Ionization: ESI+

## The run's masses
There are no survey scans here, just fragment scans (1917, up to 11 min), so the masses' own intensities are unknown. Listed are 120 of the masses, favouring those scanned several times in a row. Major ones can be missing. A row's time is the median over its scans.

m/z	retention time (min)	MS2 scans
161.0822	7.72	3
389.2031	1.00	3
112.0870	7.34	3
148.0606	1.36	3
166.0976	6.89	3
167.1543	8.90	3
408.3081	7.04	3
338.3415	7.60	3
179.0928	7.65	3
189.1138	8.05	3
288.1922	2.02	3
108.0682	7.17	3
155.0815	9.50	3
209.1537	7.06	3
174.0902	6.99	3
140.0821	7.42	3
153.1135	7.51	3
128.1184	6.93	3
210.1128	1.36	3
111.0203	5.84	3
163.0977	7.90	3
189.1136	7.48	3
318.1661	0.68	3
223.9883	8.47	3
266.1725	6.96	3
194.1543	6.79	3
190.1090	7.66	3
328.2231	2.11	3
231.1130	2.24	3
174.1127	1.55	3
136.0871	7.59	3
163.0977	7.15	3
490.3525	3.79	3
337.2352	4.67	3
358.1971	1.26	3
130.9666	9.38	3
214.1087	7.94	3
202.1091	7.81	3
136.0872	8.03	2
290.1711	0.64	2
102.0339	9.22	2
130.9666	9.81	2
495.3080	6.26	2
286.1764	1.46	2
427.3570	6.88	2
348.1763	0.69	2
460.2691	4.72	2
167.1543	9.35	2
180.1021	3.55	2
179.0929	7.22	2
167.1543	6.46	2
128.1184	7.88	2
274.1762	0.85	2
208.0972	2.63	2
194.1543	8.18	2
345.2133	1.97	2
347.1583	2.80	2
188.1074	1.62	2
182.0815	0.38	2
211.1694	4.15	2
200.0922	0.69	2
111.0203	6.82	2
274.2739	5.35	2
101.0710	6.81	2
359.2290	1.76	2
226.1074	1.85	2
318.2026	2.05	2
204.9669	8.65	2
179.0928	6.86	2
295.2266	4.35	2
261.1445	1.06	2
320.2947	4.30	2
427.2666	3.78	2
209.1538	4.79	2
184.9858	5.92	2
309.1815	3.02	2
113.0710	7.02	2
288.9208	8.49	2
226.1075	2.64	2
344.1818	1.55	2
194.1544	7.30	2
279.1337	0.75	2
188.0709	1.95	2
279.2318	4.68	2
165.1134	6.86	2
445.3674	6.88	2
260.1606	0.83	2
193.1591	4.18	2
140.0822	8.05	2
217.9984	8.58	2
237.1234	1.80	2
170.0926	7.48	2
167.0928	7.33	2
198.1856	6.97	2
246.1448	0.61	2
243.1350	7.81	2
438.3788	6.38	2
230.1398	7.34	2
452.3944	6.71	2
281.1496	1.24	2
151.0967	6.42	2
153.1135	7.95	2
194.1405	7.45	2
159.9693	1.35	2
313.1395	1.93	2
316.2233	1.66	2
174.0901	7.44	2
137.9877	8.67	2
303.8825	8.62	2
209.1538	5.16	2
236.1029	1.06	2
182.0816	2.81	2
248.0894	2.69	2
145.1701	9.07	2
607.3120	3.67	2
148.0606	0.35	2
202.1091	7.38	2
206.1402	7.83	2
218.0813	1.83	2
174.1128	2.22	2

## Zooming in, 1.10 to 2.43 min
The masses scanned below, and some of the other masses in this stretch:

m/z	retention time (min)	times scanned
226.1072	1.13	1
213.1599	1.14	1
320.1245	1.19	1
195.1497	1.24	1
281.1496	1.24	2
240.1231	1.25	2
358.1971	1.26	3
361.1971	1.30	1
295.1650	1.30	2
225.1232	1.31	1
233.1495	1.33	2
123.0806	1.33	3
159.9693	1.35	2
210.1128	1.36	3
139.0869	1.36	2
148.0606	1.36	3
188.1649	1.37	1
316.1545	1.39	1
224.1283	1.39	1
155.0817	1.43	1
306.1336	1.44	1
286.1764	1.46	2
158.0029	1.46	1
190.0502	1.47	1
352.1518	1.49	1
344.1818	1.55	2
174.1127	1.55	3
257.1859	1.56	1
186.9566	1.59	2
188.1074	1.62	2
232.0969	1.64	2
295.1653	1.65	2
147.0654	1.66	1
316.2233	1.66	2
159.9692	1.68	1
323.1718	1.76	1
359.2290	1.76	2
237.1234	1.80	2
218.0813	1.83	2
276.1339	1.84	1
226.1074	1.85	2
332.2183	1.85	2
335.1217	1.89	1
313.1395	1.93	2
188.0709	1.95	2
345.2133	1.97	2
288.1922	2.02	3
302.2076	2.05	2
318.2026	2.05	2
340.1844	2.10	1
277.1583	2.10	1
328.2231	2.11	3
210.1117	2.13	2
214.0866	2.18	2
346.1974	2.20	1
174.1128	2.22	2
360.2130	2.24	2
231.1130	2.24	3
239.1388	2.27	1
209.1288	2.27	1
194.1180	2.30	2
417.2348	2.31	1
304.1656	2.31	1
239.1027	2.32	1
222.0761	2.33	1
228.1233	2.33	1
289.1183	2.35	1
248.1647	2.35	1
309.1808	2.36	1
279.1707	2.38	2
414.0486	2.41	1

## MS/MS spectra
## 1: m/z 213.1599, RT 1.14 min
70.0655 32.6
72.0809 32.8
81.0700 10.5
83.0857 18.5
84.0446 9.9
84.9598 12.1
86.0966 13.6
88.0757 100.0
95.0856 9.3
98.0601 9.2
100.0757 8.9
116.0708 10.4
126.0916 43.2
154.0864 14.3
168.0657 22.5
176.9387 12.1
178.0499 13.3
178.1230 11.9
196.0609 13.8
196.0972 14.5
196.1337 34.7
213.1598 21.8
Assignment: Likely formula C11H20N2O2 ([M+H]+, ion C11H21N2O2+).
Annotated peaks:
70.0655: C4H8N+
72.0809: C4H10N+
81.0700: C6H9+
83.0857: C6H11+
84.0446: C4H6NO+
86.0966: C5H12N+
88.0757: C4H10NO+
95.0856: C7H11+
98.0601: C5H8NO+
100.0757: C5H10NO+
116.0708: C5H10NO2+ (loss of C6H11N)
126.0916: C7H12NO+ (loss of C4H9NO)
154.0864: C8H12NO2+ (loss of C3H9N)
178.1230: C11H16NO+ (loss of H2O + NH3)
196.1337: C11H18NO2+ (loss of NH3)
213.1598: C11H21N2O2+ precursor

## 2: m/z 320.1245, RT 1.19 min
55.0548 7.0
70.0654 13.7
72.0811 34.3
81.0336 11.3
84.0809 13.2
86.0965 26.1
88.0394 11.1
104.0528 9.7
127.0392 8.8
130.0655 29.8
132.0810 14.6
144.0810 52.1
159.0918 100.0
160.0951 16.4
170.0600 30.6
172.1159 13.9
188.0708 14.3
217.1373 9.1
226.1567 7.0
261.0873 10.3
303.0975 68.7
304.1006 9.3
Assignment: Tentatively Tryptophyl-Aspartate, NC(Cc1c[nH]c2ccccc12)C(=O)NC(CC(=O)O)C(=O)O or a related isomer (C15H17N3O5, [M+H]+). Class: Carboxylic acids and derivatives.
Annotated peaks:
55.0548: C4H7+
70.0654: C4H8N+
72.0811: C4H10N+
81.0336: C5H5O+
84.0809: C5H10N+
86.0965: C5H12N+
88.0394: C3H6NO2+
127.0392: C6H7O3+
130.0655: C9H8N+
132.0810: C9H10N+
144.0810: C10H10N+
159.0918: C10H11N2+
170.0600: C11H8NO+
188.0708: C11H10NO2+
261.0873: C13H13N2O4+ (loss of C2H5NO)
303.0975: C15H15N2O5+ (loss of NH3)

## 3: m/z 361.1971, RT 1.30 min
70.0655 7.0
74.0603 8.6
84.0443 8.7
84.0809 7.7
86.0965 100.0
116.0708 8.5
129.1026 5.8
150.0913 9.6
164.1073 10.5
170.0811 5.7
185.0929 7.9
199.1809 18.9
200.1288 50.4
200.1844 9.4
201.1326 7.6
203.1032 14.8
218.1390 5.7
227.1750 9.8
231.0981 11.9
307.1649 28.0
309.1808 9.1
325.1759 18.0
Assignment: Likely formula C16H28N2O7 ([M+H]+, ion C16H29N2O7+). Class: Carboxylic acids and derivatives.
Annotated peaks:
70.0655: C4H8N+
74.0603: C3H8NO+
84.0443: C4H6NO+
84.0809: C5H10N+
86.0965: C5H12N+
116.0708: C5H10NO2+
129.1026: C6H13N2O+
150.0913: C9H12NO+
164.1073: C10H14NO+
170.0811: C8H12NO3+
185.0929: C8H13N2O3+
199.1809: C11H23N2O+
200.1288: C10H18NO3+
203.1032: C8H15N2O4+
218.1390: C10H20NO4+
227.1750: C12H23N2O2+
231.0981: C9H15N2O5+
307.1649: C16H23N2O4+ (loss of 3 H2O)
325.1759: C16H25N2O5+ (loss of 2 H2O)

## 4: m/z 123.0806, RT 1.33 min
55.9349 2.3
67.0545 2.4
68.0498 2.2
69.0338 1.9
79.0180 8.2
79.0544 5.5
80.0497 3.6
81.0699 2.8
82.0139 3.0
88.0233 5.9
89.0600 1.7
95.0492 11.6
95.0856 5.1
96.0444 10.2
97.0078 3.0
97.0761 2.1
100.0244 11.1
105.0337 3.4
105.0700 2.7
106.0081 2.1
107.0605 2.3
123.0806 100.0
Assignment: Likely formula C8H10O ([M+H]+, ion C8H11O+).

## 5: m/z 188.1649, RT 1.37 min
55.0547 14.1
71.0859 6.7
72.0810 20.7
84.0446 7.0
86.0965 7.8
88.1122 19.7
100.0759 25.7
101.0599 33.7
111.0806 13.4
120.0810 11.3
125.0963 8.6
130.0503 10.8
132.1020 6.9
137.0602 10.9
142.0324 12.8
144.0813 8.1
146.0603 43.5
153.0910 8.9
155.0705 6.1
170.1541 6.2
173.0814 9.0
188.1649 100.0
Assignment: Likely formula C10H21NO2 ([M+H]+, ion C10H22NO2+).
Annotated peaks:
55.0547: C4H7+
71.0859: C5H11+
72.0810: C4H10N+
84.0446: C4H6NO+
86.0965: C5H12N+
88.1122: C5H14N+
100.0759: C5H10NO+ (loss of C5H12O)
101.0599: C5H9O2+ (loss of C5H13N)
111.0806: C7H11O+
125.0963: C8H13O+
132.1020: C6H14NO2+ (loss of C4H8)
170.1541: C10H20NO+ (loss of H2O)
188.1649: C10H22NO2+ precursor

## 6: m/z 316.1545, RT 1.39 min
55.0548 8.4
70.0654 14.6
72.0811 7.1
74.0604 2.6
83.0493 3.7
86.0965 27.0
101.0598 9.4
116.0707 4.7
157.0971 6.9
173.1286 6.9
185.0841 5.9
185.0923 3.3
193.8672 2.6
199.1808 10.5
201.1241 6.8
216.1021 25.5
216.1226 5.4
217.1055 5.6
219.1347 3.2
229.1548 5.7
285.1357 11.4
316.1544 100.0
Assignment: Composition C18H22NO4+; not identified further. A better scan would help confirm this.
Annotated peaks:
55.0548: C4H7+
70.0654: C4H8N+
72.0811: C4H10N+
74.0604: C3H8NO+
83.0493: C5H7O+
86.0965: C5H12N+
101.0598: C5H9O2+
116.0707: C5H10NO2+
185.0841: C12H11NO+•
216.1021: C13H14NO2+
216.1226: C10H18NO4+
285.1357: C17H19NO3+•
316.1544: C18H22NO4+ precursor

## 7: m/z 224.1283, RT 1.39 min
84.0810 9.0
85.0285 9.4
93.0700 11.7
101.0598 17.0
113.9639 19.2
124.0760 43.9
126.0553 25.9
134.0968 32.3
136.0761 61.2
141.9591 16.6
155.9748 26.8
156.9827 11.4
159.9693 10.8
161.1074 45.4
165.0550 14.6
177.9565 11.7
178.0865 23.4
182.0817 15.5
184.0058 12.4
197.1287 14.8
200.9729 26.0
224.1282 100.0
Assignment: Ion formula probably C12H18NO3+.
Annotated peaks:
84.0810: C5H10N+
85.0285: C4H5O2+
93.0700: C7H9+
101.0598: C5H9O2+
124.0760: C7H10NO+
126.0553: C6H8NO2+ (loss of C6H10O)
134.0968: C9H12N+ (loss of C3H6O3)
136.0761: C8H10NO+ (loss of C4H8O2)
165.0550: C9H9O3+ (loss of C3H9N)
178.0865: C10H12NO2+ (loss of C2H6O)
182.0817: C9H12NO3+ (loss of C3H6)
224.1282: C12H18NO3+ precursor

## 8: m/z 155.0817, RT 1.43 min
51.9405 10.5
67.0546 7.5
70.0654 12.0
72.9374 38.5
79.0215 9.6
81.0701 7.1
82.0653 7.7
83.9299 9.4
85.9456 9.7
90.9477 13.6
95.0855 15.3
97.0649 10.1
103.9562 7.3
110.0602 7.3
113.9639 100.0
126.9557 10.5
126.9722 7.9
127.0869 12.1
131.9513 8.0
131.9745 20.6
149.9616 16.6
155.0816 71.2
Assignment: Likely formula C7H10N2O2 ([M+H]+, ion C7H11N2O2+). Much of the strong signal is not assigned to this ion.

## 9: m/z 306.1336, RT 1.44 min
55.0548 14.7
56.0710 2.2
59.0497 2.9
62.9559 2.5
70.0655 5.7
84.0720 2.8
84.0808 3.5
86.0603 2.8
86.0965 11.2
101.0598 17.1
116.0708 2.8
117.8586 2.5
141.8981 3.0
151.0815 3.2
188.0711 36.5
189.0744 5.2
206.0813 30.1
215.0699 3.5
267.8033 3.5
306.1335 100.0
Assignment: Ion formula probably C16H20NO5+.
Annotated peaks:
55.0548: C4H7+
59.0497: C3H7O+
70.0655: C4H8N+
84.0808: C5H10N+
86.0603: C4H8NO+
86.0965: C5H12N+
101.0598: C5H9O2+
116.0708: C5H10NO2+
188.0711: C11H10NO2+
206.0813: C11H12NO3+
215.0699: C13H11O3+ (loss of C3H9NO2)
306.1335: C16H20NO5+ precursor

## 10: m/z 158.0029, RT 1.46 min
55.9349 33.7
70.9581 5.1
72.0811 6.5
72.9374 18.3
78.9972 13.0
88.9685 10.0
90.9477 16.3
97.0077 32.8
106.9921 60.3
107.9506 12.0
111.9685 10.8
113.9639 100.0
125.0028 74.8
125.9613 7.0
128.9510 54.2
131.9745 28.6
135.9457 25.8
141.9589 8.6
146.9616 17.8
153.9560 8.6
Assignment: Likely inorganic or metal-containing ion. A better scan would help confirm this.

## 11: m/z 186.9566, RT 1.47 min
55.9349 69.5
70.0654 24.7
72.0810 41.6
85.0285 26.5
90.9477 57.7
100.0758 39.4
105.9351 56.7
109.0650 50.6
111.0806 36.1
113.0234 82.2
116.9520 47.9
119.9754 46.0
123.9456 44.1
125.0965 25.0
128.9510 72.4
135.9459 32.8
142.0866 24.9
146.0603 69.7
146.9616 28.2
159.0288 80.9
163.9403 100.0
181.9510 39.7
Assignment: Likely iron adduct ion: FeC4H5NO4+.

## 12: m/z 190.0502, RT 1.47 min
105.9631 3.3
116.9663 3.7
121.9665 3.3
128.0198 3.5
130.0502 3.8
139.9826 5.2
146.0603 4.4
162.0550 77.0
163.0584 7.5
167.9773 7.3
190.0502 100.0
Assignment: Likely formula C10H7NO3 ([M+H]+, ion C10H8NO3+). A better scan would help confirm this.
Annotated peaks:
146.0603: C9H8NO+ (loss of CO2)
162.0550: C9H8NO2+ (loss of CO)
190.0502: C10H8NO3+ precursor
Possible structures for C10H7NO3 [M+H]+ (probability):
Kynurenic acid, O=C(O)c1cc(=O)c2ccccc2[nH]1, p=0.26
(8-hydroxyquinolin-2-yl) formate, O=COc1ccc2cccc(O)c2n1, p=0.03
none of these, p=0.71

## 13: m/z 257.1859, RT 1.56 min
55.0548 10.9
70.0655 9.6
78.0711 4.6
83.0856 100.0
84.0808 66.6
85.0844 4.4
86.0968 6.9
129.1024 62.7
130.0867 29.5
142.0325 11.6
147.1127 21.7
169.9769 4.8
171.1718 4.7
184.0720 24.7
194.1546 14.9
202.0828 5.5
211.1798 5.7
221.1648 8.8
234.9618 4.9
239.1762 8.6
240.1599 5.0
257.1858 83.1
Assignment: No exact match. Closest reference: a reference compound, CCCC=CC(=O)NC(CCCCN)C(=O)O ([M+H]+ 243.1703), shifted by +14.0157 (+CH2). Ion C13H25N2O3+, neutral C13H24N2O3. Likely change: one more CH2 (methylated form or homolog). The formula is firmer than the structure.
Annotated peaks:
55.0548: C4H7+
70.0655: C4H8N+
83.0856: C6H11+
84.0808: C5H10N+
86.0968: C5H12N+
129.1024: C6H13N2O+
130.0867: C6H12NO2+
147.1127: C6H15N2O2+
194.1546: C12H20NO+ (loss of CH5NO2)
211.1798: C12H23N2O+ (loss of CH2O2)
221.1648: C13H21N2O+ (loss of 2 H2O)
239.1762: C13H23N2O2+ (loss of H2O)
240.1599: C13H22NO3+ (loss of NH3)
257.1858: C13H25N2O3+ precursor

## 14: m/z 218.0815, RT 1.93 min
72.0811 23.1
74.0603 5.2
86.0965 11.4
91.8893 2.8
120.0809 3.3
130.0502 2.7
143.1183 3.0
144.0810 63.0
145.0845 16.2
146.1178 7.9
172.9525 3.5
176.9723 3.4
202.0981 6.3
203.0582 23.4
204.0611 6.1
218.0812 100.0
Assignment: Ion formula probably C12H12NO3+.
Annotated peaks:
120.0809: C8H10N+ (loss of C4H2O3)
130.0502: C5H8NO3+ (loss of C7H4)
144.0810: C10H10N+ (loss of C2H2O3)
203.0582: C11H9NO3+•
218.0812: C12H12NO3+ precursor

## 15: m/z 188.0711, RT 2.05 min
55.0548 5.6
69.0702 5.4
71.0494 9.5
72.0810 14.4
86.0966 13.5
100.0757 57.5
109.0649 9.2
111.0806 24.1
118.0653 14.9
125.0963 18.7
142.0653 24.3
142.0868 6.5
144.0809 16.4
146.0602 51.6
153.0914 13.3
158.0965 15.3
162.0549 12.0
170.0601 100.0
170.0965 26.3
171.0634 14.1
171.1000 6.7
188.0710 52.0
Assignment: Composition C11H10NO2+; not identified further. May be an in-source fragment.
Annotated peaks:
118.0653: C8H8N+ (loss of C3H2O2)
142.0653: C10H8N+ (loss of CH2O2)
144.0809: C10H10N+ (loss of CO2)
146.0602: C9H8NO+ (loss of C2H2O)
162.0549: C9H8NO2+ (loss of C2H2)
170.0601: C11H8NO+ (loss of H2O)
188.0710: C11H10NO2+ precursor

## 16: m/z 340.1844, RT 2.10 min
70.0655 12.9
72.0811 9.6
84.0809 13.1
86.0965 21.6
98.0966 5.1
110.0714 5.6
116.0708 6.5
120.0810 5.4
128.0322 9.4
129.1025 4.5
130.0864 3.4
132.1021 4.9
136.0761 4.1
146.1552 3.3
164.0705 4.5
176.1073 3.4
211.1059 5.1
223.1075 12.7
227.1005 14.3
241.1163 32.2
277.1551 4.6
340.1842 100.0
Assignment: Likely formula C14H27N3O5 ([M+Na]+, ion C14H27N3NaO5+).
Annotated peaks:
70.0655: C4H8N+
72.0811: C4H10N+
84.0809: C5H10N+
86.0965: C5H12N+
98.0966: C6H12N+
110.0714: C5H8N3+
116.0708: C5H10NO2+
120.0810: C8H10N+
128.0322: C3H7NNaO3+
129.1025: C6H13N2O+
130.0864: C6H12NO2+
132.1021: C6H14NO2+
136.0761: C8H10NO+
164.0705: C9H10NO2+
176.1073: C11H14NO+
211.1059: C8H16N2NaO3+
223.1075: C11H15N2O3+
227.1005: C8H16N2NaO4+
241.1163: C9H18N2NaO4+ (loss of C5H9NO)
340.1842: C14H27N3NaO5+ precursor

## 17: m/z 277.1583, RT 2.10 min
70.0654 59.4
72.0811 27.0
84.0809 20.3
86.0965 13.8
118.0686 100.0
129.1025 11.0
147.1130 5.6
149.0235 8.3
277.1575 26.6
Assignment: Likely formula C12H24N2O3S ([M+H]+, ion C12H25N2O3S+). Class: Carboxylic acids and derivatives.
Annotated peaks:
70.0654: C4H8N+
72.0811: C4H10N+
84.0809: C5H10N+
86.0965: C5H12N+
118.0686: C5H12NS+
129.1025: C6H13N2O+
147.1130: C6H15N2O2+
277.1575: C12H25N2O3S+ precursor

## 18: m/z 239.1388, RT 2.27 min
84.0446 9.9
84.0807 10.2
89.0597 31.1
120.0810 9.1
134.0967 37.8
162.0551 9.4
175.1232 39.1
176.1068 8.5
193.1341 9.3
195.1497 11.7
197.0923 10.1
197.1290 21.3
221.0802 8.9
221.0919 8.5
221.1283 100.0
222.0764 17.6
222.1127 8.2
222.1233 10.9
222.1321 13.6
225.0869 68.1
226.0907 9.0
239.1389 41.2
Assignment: Composition C12H19N2O3+; not identified further.
Annotated peaks:
84.0446: C4H6NO+
84.0807: C5H10N+
120.0810: C8H10N+
134.0967: C9H12N+
162.0551: C9H8NO2+
175.1232: C11H15N2+ (loss of CH2O2 + H2O)
176.1068: C11H14NO+ (loss of CH5NO2)
193.1341: C11H17N2O+ (loss of CH2O2)
195.1497: C11H19N2O+ (loss of CO2)
197.0923: C9H13N2O3+ (loss of C3H6)
197.1290: C10H17N2O2+ (loss of C2H2O)
221.1283: C12H17N2O2+ (loss of H2O)
222.1127: C12H16NO3+ (loss of NH3)
239.1389: C12H19N2O3+ precursor

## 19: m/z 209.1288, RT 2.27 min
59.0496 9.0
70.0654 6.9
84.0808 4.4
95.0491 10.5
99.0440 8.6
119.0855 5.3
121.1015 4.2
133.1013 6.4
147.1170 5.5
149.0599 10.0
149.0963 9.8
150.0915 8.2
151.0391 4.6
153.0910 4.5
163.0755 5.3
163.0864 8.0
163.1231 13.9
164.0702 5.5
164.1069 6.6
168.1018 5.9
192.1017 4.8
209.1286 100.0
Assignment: Composition C11H17N2O2+; not identified further.
Annotated peaks:
59.0496: C3H7O+
70.0654: C4H8N+
84.0808: C5H10N+
95.0491: C6H7O+
99.0440: C5H7O2+
119.0855: C9H11+ (loss of C2H6N2O2)
121.1015: C9H13+ (loss of C2H4N2O2)
133.1013: C10H13+ (loss of CH4N2O2)
149.0599: C9H9O2+ (loss of C2H8N2)
149.0963: C10H13O+ (loss of CH4N2O)
150.0915: C9H12NO+ (loss of C2H5NO)
153.0910: C9H13O2+ (loss of C2H4N2)
163.0755: C10H11O2+ (loss of CH6N2)
163.0864: C9H11N2O+ (loss of C2H6O)
163.1231: C10H15N2+ (loss of CH2O2)
164.0702: C9H10NO2+ (loss of C2H7N)
164.1069: C10H14NO+ (loss of CH3NO)
168.1018: C9H14NO2+ (loss of C2H3N)
192.1017: C11H14NO2+ (loss of NH3)
209.1286: C11H17N2O2+ precursor

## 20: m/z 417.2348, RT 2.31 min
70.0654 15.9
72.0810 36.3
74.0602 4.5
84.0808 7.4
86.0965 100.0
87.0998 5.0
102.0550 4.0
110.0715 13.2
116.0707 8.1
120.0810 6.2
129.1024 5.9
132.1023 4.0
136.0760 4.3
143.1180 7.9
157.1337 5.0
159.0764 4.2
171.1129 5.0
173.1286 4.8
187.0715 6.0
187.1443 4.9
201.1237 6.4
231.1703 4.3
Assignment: Likely formula C18H32N4O7 ([M+H]+, ion C18H33N4O7+).
Annotated peaks:
70.0654: C4H8N+
72.0810: C4H10N+
74.0602: C3H8NO+
84.0808: C5H10N+
86.0965: C5H12N+
102.0550: C4H8NO2+
110.0715: C5H8N3+
116.0707: C5H10NO2+
120.0810: C8H10N+
129.1024: C6H13N2O+
132.1023: C6H14NO2+
136.0760: C8H10NO+
143.1180: C7H15N2O+
157.1337: C8H17N2O+
159.0764: C6H11N2O3+
171.1129: C8H15N2O2+
173.1286: C8H17N2O2+
187.0715: C7H11N2O4+
187.1443: C9H19N2O2+
201.1237: C9H17N2O3+
231.1703: C11H23N2O3+

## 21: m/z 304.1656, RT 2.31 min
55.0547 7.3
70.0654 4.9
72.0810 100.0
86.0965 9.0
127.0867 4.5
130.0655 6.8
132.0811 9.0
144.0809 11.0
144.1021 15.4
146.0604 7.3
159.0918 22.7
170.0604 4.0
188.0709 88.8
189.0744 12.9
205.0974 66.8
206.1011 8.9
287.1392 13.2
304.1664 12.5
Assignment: Putatively Val-trp (C16H21N3O3, [M+H]+): CC(C)C(N)C(=O)NC(Cc1c[nH]c2ccccc12)C(=O)O. Compound class: Organic acids and derivatives > Carboxylic acids and derivatives.
Annotated peaks:
55.0547: C4H7+
70.0654: C4H8N+
72.0810: C4H10N+ valine immonium
86.0965: C5H12N+
127.0867: C6H11N2O+
130.0655: C9H8N+ indolylmethyl (quinolinium)
132.0811: C9H10N+
144.0809: C10H10N+
144.1021: C7H14NO2+
146.0604: C9H8NO+
159.0918: C10H11N2+ tryptophan immonium
170.0604: C11H8NO+
188.0709: C11H10NO2+
205.0974: C11H13N2O2+ (loss of C5H9NO)
287.1392: C16H19N2O3+ (loss of NH3)
304.1664: C16H22N3O3+ precursor

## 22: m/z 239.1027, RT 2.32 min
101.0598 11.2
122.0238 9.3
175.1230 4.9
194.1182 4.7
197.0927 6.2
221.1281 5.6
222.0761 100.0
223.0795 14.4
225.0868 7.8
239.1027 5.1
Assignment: Composition C11H15N2O4+; not identified further.
Annotated peaks:
101.0598: C5H9O2+
122.0238: C6H4NO2+
197.0927: C9H13N2O3+ (loss of C2H2O)
222.0761: C11H12NO4+ (loss of NH3)
225.0868: C10H13N2O4+ (loss of CH2)
239.1027: C11H15N2O4+ precursor

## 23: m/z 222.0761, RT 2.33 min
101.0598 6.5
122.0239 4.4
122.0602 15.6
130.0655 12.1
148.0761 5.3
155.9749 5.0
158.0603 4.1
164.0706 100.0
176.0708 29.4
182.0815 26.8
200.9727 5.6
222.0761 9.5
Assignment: Composition C11H12NO4+; not identified further.
Annotated peaks:
101.0598: C5H9O2+
122.0239: C6H4NO2+
122.0602: C7H8NO+
130.0655: C9H8N+ (loss of C2H4O4)
148.0761: C9H10NO+ (loss of C2H2O3)
158.0603: C10H8NO+ (loss of CH2O2 + H2O)
164.0706: C9H10NO2+ (loss of C2H2O2)
176.0708: C10H10NO2+ (loss of CH2O2)
222.0761: C11H12NO4+ precursor

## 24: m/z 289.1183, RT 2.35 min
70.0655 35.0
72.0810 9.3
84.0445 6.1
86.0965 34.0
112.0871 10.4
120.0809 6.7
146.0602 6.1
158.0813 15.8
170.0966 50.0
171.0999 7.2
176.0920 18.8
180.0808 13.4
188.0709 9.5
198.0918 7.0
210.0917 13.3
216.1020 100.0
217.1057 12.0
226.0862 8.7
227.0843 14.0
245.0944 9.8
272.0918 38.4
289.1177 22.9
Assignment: Likely formula C15H16N2O4 ([M+H]+, ion C15H17N2O4+). Class: Harmala alkaloids.
Annotated peaks:
70.0655: C4H8N+
72.0810: C4H10N+
84.0445: C4H6NO+
86.0965: C5H12N+
120.0809: C8H10N+
146.0602: C9H8NO+
158.0813: C7H12NO3+
170.0966: C12H12N+
180.0808: C13H10N+
188.0709: C11H10NO2+
198.0918: C13H12NO+ (loss of C2H5NO3)
210.0917: C14H12NO+ (loss of CH5NO3)
216.1020: C13H14NO2+ (loss of C2H3NO2)
226.0862: C14H12NO2+ (loss of CH5NO2)
272.0918: C15H14NO4+ (loss of NH3)
289.1177: C15H17N2O4+ precursor
Possible structures for C15H16N2O4 [M+H]+ (probability):
O=C(O)CCC1NC(C(=O)O)Cc2c1[nH]c1ccccc21, p=0.50
O=C(O)CCC1(C(=O)O)NCCc2c1[nH]c1ccccc21, p=0.05
none of these, p=0.45

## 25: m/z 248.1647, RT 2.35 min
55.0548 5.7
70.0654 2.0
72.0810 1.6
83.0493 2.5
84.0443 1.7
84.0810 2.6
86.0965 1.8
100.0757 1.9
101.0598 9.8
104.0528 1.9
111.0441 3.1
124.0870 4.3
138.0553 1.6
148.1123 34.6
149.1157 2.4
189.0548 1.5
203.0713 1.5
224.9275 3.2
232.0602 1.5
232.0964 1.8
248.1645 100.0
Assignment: Composition C15H22NO2+; not identified further.
Annotated peaks:
55.0548: C4H7+
70.0654: C4H8N+
72.0810: C4H10N+
83.0493: C5H7O+
84.0443: C4H6NO+
84.0810: C5H10N+
86.0965: C5H12N+
100.0757: C5H10NO+
101.0598: C5H9O2+
111.0441: C6H7O2+
138.0553: C7H8NO2+
148.1123: C10H14N+
248.1645: C15H22NO2+ precursor

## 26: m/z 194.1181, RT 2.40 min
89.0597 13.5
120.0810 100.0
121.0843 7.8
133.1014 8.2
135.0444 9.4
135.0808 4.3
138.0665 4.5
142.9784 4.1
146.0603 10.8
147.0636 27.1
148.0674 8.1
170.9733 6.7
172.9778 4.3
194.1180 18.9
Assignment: Likely formula C11H15NO2 ([M+H]+, ion C11H16NO2+).
Annotated peaks:
120.0810: C8H10N+ (loss of C3H6O2)
133.1014: C10H13+ (loss of CH3NO2)
135.0444: C8H7O2+ (loss of C3H9N)
135.0808: C9H11O+ (loss of C2H5NO)
146.0603: C9H8NO+
194.1180: C11H16NO2+ precursor
Possible structures for C11H15NO2 [M+H]+ (probability):
Ethyl L-phenylalanate, CCOC(=O)C(N)Cc1ccccc1, p=0.22
none of these, p=0.78

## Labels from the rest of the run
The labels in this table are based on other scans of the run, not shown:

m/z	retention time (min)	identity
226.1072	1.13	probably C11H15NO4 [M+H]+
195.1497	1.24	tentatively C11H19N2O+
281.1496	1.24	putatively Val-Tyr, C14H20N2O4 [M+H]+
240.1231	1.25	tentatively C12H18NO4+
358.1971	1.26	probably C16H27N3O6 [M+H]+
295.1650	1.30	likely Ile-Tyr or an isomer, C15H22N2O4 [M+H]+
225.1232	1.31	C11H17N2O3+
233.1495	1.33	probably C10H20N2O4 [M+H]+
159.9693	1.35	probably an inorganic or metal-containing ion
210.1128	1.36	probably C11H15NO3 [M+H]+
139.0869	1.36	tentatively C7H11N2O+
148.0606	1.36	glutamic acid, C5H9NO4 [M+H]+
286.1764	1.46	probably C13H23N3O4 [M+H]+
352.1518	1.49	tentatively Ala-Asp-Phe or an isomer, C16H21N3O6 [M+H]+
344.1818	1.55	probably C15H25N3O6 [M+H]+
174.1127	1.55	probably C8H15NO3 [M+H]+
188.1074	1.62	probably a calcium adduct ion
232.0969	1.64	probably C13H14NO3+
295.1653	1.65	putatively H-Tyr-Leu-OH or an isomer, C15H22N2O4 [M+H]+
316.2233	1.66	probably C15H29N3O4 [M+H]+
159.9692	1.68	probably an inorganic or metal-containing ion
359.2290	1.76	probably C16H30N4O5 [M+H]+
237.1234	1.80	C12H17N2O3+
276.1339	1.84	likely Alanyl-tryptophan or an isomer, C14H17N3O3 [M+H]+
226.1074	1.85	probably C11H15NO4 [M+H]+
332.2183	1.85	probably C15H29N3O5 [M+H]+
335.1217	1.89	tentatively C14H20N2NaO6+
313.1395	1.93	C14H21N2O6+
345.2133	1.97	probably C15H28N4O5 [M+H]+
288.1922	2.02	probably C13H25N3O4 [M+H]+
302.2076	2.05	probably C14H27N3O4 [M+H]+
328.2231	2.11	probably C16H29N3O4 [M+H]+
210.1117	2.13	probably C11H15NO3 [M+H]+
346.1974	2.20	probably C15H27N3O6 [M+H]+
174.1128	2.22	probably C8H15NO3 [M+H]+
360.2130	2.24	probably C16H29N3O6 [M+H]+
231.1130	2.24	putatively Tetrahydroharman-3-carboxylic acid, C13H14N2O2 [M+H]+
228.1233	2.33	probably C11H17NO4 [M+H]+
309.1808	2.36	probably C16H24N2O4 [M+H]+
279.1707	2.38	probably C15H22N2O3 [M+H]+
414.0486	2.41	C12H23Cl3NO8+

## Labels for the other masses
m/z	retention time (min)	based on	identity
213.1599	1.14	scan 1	probably C11H20N2O2 [M+H]+
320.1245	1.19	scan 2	tentatively Tryptophyl-Aspartate or an isomer, C15H17N3O5 [M+H]+
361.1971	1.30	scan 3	probably C16H28N2O7 [M+H]+
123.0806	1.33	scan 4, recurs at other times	probably C8H10O [M+H]+ (perhaps background, or a peak's tail)
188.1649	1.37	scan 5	probably C10H21NO2 [M+H]+
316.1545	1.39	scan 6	probably C18H22NO4+
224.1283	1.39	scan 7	tentatively C12H18NO3+
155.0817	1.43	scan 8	probably C7H10N2O2 [M+H]+ (the spectrum may be mixed)
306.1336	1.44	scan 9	tentatively C16H20NO5+
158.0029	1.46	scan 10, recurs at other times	probably an inorganic or metal-containing ion (perhaps background, or a peak's tail)
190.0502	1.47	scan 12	probably C10H7NO3 [M+H]+
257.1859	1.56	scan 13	probably C13H24N2O3 [M+H]+
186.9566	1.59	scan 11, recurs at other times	probably an iron adduct ion (perhaps background, or a peak's tail)
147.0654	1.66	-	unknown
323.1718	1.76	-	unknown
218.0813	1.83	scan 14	tentatively C12H12NO3+
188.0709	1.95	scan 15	C11H10NO2+
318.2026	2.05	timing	probably [M+H]+ of the molecule that gives 340.1844 (C14H27N3O5)
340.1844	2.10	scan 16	probably C14H27N3O5 [M+Na]+
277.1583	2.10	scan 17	probably C12H24N2O3S [M+H]+
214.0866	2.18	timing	probably [M+H-NH3]+ of the molecule that gives 231.1130 (putatively Tetrahydroharman-3-carboxylic acid)
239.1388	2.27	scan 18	C12H19N2O3+
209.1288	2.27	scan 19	C11H17N2O2+
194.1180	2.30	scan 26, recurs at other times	probably C11H15NO2 [M+H]+ (perhaps background, or a peak's tail)
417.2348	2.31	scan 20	probably C18H32N4O7 [M+H]+
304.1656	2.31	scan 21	putatively Val-trp, C16H21N3O3 [M+H]+
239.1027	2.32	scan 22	C11H15N2O4+
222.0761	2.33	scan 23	C11H12NO4+
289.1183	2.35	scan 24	probably C15H16N2O4 [M+H]+
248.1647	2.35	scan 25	C15H22NO2+

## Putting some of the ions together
- At 2.10 min, 2 masses probably come from one molecule, C14H27N3O5: 340.1844 [M+Na]+ and 318.2026 [M+H]+.
- At 2.24 min, 2 masses probably come from one molecule, putatively Tetrahydroharman-3-carboxylic acid (C13H14N2O2): 231.1130 [M+H]+ and 214.0866 [M+H-NH3]+.